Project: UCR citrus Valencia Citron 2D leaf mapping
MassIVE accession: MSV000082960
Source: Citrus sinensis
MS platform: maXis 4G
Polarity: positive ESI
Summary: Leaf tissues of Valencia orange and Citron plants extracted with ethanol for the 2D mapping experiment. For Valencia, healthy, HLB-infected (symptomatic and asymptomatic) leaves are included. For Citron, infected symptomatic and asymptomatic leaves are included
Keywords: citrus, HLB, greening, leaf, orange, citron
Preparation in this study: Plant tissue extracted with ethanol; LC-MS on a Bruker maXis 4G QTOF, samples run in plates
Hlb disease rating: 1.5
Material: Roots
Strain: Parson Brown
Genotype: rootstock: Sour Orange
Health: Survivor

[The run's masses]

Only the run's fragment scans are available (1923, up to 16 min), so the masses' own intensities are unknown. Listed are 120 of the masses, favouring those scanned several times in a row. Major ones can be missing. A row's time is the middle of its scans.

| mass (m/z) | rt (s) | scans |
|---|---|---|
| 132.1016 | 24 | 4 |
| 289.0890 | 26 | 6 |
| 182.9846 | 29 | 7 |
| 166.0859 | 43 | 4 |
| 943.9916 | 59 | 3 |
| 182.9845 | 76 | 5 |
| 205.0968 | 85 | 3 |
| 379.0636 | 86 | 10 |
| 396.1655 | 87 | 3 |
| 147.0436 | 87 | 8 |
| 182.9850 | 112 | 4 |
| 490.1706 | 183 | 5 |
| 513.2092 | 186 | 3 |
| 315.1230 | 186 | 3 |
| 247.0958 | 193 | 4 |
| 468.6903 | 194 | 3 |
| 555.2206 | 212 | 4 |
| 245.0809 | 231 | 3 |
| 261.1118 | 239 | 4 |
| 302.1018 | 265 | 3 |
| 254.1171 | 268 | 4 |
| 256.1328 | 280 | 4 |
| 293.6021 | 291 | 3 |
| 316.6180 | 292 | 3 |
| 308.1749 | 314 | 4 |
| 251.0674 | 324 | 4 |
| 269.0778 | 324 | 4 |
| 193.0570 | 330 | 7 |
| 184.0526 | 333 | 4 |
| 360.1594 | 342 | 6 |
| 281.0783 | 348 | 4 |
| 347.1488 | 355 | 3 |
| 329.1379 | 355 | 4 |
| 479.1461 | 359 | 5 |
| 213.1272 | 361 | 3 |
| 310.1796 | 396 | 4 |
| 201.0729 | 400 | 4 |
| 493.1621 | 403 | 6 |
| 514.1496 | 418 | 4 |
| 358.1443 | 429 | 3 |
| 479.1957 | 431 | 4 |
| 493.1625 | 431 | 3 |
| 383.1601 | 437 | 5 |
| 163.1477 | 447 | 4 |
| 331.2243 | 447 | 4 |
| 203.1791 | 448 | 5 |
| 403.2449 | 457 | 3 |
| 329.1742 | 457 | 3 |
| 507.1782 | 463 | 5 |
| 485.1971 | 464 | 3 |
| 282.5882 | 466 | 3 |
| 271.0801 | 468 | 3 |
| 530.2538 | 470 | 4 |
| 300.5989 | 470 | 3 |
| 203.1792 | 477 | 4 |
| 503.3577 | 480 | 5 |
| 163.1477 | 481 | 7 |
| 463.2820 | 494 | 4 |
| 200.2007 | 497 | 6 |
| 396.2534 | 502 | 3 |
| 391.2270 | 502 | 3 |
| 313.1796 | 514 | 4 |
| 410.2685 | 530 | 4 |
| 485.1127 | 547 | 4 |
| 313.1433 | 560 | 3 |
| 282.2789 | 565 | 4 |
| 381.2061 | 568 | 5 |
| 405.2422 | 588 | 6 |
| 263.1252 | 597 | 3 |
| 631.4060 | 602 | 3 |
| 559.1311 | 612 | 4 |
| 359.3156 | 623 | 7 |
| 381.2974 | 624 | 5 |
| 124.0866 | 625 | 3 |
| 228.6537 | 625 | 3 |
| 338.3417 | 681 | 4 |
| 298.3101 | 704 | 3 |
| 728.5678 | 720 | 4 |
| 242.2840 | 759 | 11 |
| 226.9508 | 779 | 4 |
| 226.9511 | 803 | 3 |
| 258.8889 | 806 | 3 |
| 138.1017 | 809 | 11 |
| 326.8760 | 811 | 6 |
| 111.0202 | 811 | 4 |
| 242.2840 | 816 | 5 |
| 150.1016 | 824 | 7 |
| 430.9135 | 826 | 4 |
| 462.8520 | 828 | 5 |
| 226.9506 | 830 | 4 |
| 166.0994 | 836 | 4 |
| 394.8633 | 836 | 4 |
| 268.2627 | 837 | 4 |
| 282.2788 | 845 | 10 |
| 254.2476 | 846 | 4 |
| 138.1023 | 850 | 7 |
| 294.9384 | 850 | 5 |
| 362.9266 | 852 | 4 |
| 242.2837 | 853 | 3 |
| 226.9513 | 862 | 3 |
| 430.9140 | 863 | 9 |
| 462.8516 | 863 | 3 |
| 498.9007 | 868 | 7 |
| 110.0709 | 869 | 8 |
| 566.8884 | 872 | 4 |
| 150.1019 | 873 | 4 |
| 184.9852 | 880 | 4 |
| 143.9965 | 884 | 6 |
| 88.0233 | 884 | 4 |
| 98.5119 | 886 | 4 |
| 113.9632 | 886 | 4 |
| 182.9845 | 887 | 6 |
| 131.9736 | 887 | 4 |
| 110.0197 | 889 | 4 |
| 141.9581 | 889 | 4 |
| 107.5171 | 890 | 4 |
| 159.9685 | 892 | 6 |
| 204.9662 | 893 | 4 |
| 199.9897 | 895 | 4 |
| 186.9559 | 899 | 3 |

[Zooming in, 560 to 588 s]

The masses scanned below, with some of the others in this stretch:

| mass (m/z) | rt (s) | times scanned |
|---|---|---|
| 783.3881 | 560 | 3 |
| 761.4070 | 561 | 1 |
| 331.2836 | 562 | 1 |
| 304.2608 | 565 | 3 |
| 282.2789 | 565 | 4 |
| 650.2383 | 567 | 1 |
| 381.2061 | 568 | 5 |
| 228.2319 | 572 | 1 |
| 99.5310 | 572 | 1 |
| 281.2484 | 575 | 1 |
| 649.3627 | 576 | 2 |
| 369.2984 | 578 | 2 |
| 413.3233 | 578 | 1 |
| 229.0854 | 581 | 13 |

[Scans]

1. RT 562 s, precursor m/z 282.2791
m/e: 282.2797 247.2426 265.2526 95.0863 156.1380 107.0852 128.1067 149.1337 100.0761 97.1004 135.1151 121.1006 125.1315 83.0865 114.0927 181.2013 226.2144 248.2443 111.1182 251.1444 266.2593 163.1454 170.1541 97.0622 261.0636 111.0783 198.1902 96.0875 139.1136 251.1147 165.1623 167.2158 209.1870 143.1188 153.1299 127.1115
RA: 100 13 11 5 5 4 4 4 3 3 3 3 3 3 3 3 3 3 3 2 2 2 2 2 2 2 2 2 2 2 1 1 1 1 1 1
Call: A weak lead: FA 18:1 amide, C18H35NO, [M+H]+.
Assigned peaks: 282.2797 C18H36NO+ precursor; 265.2526 C18H33O+ loss of NH3; 247.2426 C18H31+ loss of H2O + NH3; 226.2144 C14H28NO+ loss of C4H8; 170.1541 C10H20NO+; 165.1623 C12H21+; 156.1380 C9H18NO+; 149.1337 C11H17+; 128.1067 C7H14NO+; 127.1115 C8H15O+; 125.1315 C9H17+; 121.1006 C9H13+; 114.0927 C6H12NO+; 107.0852 C8H11+; 100.0761 C5H10NO+; 97.1004 C7H13+; 95.0863 C7H11+; 83.0865 C6H11+

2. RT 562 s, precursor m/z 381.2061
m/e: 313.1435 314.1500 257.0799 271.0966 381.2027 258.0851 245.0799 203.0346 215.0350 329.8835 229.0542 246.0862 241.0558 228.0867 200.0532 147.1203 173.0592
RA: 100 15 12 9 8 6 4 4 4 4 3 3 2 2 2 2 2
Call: C24H29O4+; most likely C24H28O4 as [M+H]+. No structure assigned. Likely class: Coumarins and derivatives.
Assigned peaks: 381.2027 C24H29O4+ precursor; 313.1435 C19H21O4+ loss of C5H8; 271.0966 C16H15O4+; 257.0799 C15H13O4+; 245.0799 C14H13O4+
Structure candidates for C24H28O4 [M+H]+, most likely first: 48% Ponfolin, C=CC(C)(C)Oc1c2c(c(C(C)(C)C=C)c3oc(=O)ccc13)OC(C)(C)C=C2; 6% Clausarin, C=CC(C)(C)c1cc2c(O)c3c(c(C(C)(C)C=C)c2oc1=O)OC(C)(C)C=C3; 46% something else

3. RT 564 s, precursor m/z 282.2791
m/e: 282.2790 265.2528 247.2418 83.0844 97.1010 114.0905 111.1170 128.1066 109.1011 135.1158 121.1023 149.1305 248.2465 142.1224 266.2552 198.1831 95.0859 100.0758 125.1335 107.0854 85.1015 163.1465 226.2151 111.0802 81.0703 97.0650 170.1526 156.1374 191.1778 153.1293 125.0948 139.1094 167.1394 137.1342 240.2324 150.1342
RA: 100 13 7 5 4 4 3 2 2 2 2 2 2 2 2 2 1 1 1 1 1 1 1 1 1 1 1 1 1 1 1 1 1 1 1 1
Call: A weak lead: FA 18:1 amide, C18H35NO, [M+H]+.
Assigned peaks: 282.2790 C18H36NO+ precursor; 265.2528 C18H33O+ loss of NH3; 247.2418 C18H31+ loss of H2O + NH3; 240.2324 C15H30NO+ loss of C3H6; 226.2151 C14H28NO+ loss of C4H8; 170.1526 C10H20NO+; 156.1374 C9H18NO+; 142.1224 C8H16NO+; 135.1158 C10H15+; 128.1066 C7H14NO+; 125.1335 C9H17+; 125.0948 C8H13O+; 121.1023 C9H13+; 114.0905 C6H12NO+; 111.1170 C8H15+; 111.0802 C7H11O+; 109.1011 C8H13+; 107.0854 C8H11+; 100.0758 C5H10NO+; 97.1010 C7H13+; 97.0650 C6H9O+; 95.0859 C7H11+; 85.1015 C6H13+; 83.0844 C6H11+; 81.0703 C6H9+

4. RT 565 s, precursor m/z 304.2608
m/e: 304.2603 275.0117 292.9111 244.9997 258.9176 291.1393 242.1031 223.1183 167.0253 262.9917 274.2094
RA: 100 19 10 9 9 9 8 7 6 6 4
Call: Comes out with scan 1, and the two masses fit one molecule, C18H35NO, as [M+H]+ there and [M+Na]+ here. So this ion is probably C18H35NNaO+.

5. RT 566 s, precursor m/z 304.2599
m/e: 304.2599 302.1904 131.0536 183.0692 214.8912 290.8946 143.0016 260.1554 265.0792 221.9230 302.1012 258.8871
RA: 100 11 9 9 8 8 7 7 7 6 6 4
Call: Elutes with scan 1, and the two masses fit one molecule, C18H35NO, as [M+H]+ there and [M+Na]+ here. The ion is then C18H35NNaO+.

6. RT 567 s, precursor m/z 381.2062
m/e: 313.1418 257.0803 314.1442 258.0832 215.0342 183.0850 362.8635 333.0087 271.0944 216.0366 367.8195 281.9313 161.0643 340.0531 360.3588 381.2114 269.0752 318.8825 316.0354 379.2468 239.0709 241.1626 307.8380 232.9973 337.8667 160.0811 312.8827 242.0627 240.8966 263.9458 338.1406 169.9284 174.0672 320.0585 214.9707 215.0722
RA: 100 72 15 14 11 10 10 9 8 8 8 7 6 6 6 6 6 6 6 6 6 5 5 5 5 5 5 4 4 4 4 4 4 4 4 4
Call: Tentative composition C24H29O4+.
Assigned peaks: 313.1418 C19H21O4+ loss of C5H8; 271.0944 C16H15O4+; 257.0803 C15H13O4+; 239.0709 C15H11O3+; 215.0342 C12H7O4+

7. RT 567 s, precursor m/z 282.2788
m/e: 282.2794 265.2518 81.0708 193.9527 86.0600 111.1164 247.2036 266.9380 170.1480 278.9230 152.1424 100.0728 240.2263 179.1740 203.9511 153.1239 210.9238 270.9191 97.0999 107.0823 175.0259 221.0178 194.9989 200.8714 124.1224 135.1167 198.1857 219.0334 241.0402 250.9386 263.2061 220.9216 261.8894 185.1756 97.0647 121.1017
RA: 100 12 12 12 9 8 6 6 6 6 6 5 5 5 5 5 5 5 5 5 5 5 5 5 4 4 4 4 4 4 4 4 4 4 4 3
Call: Tentative composition C18H36NO+.

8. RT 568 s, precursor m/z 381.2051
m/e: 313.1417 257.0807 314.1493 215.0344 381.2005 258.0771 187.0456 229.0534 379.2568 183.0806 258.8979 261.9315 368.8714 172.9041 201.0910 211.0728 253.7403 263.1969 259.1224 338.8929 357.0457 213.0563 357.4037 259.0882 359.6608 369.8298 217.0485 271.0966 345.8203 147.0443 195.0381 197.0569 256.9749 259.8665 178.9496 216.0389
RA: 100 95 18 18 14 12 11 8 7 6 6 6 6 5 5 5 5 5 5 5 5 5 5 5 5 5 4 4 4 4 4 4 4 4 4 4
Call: C24H29O4+; most likely C24H28O4 as [M+H]+. No structure assigned. Likely class: Coumarins and derivatives. This scan alone may not settle the call.
Assigned peaks: 313.1417 C19H21O4+ loss of C5H8; 271.0966 C16H15O4+; 257.0807 C15H13O4+; 217.0485 C12H9O4+; 215.0344 C12H7O4+; 213.0563 C13H9O3+; 201.0910 C13H13O2+; 183.0806 C13H11O+; 147.0443 C9H7O2+
Structure candidates for C24H28O4 [M+H]+, most likely first: 39% Ponfolin, C=CC(C)(C)Oc1c2c(c(C(C)(C)C=C)c3oc(=O)ccc13)OC(C)(C)C=C2; 5% Clausarin, C=CC(C)(C)c1cc2c(O)c3c(c(C(C)(C)C=C)c2oc1=O)OC(C)(C)C=C3; 56% something else

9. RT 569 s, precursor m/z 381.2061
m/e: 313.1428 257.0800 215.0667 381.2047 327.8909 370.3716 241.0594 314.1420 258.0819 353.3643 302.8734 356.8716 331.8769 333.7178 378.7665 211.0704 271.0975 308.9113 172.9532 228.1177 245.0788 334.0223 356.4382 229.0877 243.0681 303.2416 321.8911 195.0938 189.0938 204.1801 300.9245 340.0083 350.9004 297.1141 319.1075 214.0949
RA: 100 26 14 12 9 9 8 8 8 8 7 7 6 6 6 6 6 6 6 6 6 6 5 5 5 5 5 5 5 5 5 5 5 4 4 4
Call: C24H29O4+; most likely C24H28O4 as [M+H]+. No structure assigned. Likely class: Coumarins and derivatives. This scan alone may not settle the call.
Assigned peaks: 381.2047 C24H29O4+ precursor; 313.1428 C19H21O4+ loss of C5H8; 297.1141 C18H17O4+ loss of C6H12; 271.0975 C16H15O4+; 257.0800 C15H13O4+; 245.0788 C14H13O4+; 229.0877 C14H13O3+
Structure candidates for C24H28O4 [M+H]+, most likely first: 39% Ponfolin, C=CC(C)(C)Oc1c2c(c(C(C)(C)C=C)c3oc(=O)ccc13)OC(C)(C)C=C2; 5% Clausarin, C=CC(C)(C)c1cc2c(O)c3c(c(C(C)(C)C=C)c2oc1=O)OC(C)(C)C=C3; 56% something else

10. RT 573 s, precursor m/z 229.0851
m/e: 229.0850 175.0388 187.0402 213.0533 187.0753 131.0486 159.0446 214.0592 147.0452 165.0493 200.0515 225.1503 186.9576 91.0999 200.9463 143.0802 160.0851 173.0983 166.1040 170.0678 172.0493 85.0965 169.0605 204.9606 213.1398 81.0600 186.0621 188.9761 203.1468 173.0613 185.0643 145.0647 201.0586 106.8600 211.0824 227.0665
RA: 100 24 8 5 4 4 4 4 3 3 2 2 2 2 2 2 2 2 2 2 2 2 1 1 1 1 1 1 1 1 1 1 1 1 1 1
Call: Ion formula C14H13O3+; adduct and structure open. This scan alone may not settle the call.
Assigned peaks: 229.0850 C14H13O3+ precursor; 213.0533 C13H9O3+ loss of CH4; 187.0753 C12H11O2+ loss of C2H2O; 187.0402 C11H7O3+ loss of C3H6; 175.0388 C10H7O3+ loss of C4H6; 159.0446 C10H7O2+ loss of C4H6O; 147.0452 C9H7O2+ loss of C5H6O; 145.0647 C10H9O+ loss of C4H4O2; 131.0486 C9H7O+ loss of C5H6O2
Structure candidates, most likely first: 8% Marmesin, CC(C)(O)C1Cc2cc3ccc(=O)oc3cc2O1 as [M+H-H2O]+; 4% angenomalin, C=C(C)C1Cc2c(ccc3ccc(=O)oc23)O1 as [M+H]+; 4% 2-prop-1-en-2-yl-2,3-dihydrofuro[2,3-g]chromen-6-one, C=C(C)C1Cc2cc3oc(=O)ccc3cc2O1 as [M+H]+; 84% something else

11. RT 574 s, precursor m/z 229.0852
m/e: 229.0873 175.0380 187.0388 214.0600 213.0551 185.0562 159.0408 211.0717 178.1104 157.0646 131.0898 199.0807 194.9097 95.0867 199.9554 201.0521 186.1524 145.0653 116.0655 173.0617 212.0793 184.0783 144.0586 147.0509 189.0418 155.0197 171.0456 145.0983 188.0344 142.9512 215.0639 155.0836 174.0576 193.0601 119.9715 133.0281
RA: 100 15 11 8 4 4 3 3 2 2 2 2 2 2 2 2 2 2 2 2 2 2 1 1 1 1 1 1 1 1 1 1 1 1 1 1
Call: Ion formula C14H13O3+; adduct and structure open.

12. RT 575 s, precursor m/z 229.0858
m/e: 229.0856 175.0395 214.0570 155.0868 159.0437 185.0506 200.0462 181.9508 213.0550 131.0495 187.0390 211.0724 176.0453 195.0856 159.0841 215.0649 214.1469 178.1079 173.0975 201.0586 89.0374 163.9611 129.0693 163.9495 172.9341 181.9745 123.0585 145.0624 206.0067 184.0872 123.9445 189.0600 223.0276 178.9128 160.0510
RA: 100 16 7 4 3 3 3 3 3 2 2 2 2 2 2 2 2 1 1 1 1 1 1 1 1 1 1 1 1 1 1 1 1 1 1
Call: C14H13O3+; most likely C14H12O3 as [M+H]+. No structure assigned. Likely class: Coumarins and derivatives.
Assigned peaks: 229.0856 C14H13O3+ precursor; 213.0550 C13H9O3+ loss of CH4; 187.0390 C11H7O3+ loss of C3H6; 175.0395 C10H7O3+ loss of C4H6; 173.0975 C12H13O+ loss of C2O2; 159.0437 C10H7O2+ loss of C4H6O; 155.0868 C12H11+ loss of C2H2O3; 131.0495 C9H7O+ loss of C5H6O2; 129.0693 C10H9+; 89.0374 C7H5+
Structure candidates, most likely first: 9% Marmesin, CC(C)(O)C1Cc2cc3ccc(=O)oc3cc2O1 as [M+H-H2O]+; 9% 2-prop-1-en-2-yl-2,3-dihydrofuro[2,3-g]chromen-6-one, C=C(C)C1Cc2cc3oc(=O)ccc3cc2O1 as [M+H]+; 7% Seselin, CC1(C)C=Cc2c(ccc3ccc(=O)oc23)O1 as [M+H]+; 3% angenomalin, C=C(C)C1Cc2c(ccc3ccc(=O)oc23)O1 as [M+H]+; 72% something else

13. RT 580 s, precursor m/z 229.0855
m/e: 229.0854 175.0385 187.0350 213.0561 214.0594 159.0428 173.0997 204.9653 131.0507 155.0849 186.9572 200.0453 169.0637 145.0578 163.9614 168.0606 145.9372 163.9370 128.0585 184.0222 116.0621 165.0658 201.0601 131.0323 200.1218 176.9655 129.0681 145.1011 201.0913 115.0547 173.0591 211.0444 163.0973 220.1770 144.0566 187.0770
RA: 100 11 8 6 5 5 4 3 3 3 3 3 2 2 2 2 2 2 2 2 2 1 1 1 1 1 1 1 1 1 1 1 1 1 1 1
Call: Ion formula C14H13O3+; adduct and structure open.

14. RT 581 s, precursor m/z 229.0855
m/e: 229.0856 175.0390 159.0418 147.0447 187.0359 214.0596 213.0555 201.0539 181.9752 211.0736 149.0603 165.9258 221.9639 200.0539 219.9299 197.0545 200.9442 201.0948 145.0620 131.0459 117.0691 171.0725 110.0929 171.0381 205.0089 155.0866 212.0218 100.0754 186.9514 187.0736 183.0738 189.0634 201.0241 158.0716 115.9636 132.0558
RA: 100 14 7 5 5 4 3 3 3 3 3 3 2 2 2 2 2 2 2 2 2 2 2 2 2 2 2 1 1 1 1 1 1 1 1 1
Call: Ion formula C14H13O3+; adduct and structure open.

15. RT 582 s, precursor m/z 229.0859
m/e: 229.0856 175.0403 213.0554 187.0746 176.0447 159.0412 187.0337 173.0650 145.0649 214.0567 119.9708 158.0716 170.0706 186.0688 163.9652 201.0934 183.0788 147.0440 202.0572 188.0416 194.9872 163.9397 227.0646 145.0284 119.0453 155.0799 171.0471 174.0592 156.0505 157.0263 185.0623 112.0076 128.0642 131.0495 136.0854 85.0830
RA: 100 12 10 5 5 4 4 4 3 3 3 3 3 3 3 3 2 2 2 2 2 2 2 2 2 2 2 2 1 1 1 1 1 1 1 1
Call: Ion formula C14H13O3+; adduct and structure open.

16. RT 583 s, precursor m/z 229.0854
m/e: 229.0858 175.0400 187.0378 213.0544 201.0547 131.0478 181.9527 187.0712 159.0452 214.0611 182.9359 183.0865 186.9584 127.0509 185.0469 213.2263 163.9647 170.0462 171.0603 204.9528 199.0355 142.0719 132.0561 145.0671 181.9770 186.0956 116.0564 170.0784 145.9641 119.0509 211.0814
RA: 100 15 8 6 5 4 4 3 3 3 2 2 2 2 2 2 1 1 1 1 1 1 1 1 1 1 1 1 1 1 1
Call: C14H13O3+; most likely C14H12O3 as [M+H]+. No structure assigned.
Assigned peaks: 229.0858 C14H13O3+ precursor; 213.0544 C13H9O3+ loss of CH4; 201.0547 C12H9O3+ loss of C2H4; 187.0378 C11H7O3+ loss of C3H6; 175.0400 C10H7O3+ loss of C4H6; 159.0452 C10H7O2+ loss of C4H6O; 131.0478 C9H7O+ loss of C5H6O2
Structure candidates, most likely first: 7% Marmesin, CC(C)(O)C1Cc2cc3ccc(=O)oc3cc2O1 as [M+H-H2O]+; 5% CC1(C)Oc2ccc3ccc(=O)oc3c2CC1O as [M+H-H2O]+; 4% 2-prop-1-en-2-yl-2,3-dihydrofuro[2,3-g]chromen-6-one, C=C(C)C1Cc2cc3oc(=O)ccc3cc2O1 as [M+H]+; 4% angenomalin, C=C(C)C1Cc2c(ccc3ccc(=O)oc23)O1 as [M+H]+; 80% something else

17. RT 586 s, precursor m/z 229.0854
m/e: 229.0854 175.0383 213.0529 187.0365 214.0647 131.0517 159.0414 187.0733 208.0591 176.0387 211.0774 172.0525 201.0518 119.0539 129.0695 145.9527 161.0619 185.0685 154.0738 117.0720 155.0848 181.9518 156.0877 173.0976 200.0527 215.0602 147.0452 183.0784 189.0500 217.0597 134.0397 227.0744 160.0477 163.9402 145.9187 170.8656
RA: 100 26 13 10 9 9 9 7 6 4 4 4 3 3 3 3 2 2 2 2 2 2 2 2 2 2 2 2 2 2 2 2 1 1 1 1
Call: Ion formula C14H13O3+; adduct and structure open. This scan alone may not settle the call.

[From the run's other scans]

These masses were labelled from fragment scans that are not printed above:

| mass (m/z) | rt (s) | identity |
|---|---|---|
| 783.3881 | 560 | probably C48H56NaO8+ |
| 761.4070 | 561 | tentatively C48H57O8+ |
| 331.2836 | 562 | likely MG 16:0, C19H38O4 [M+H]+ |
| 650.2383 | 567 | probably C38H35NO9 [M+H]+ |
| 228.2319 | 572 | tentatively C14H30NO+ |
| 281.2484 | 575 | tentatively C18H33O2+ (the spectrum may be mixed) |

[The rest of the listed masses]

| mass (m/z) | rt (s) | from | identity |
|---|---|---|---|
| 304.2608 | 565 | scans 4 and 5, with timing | probably [M+Na]+ of the molecule that gives 282.2789 (tentatively FA 18:1 amide), usually a lab contaminant |
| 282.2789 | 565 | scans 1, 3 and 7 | tentatively FA 18:1 amide, C18H35NO [M+H]+, usually a lab contaminant |
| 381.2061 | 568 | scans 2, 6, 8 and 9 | probably C24H28O4 [M+H]+ |
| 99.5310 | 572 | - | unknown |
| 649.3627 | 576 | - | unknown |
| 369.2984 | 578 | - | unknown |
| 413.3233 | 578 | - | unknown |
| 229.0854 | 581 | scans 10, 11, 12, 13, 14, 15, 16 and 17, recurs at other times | probably C14H12O3 [M+H]+ (perhaps background, or a peak's tail) |

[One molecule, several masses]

- At 565 s, 2 masses probably come from one molecule, tentatively FA 18:1 amide (C18H35NO), usually a lab contaminant: 282.2789 [M+H]+ and 304.2608 [M+Na]+.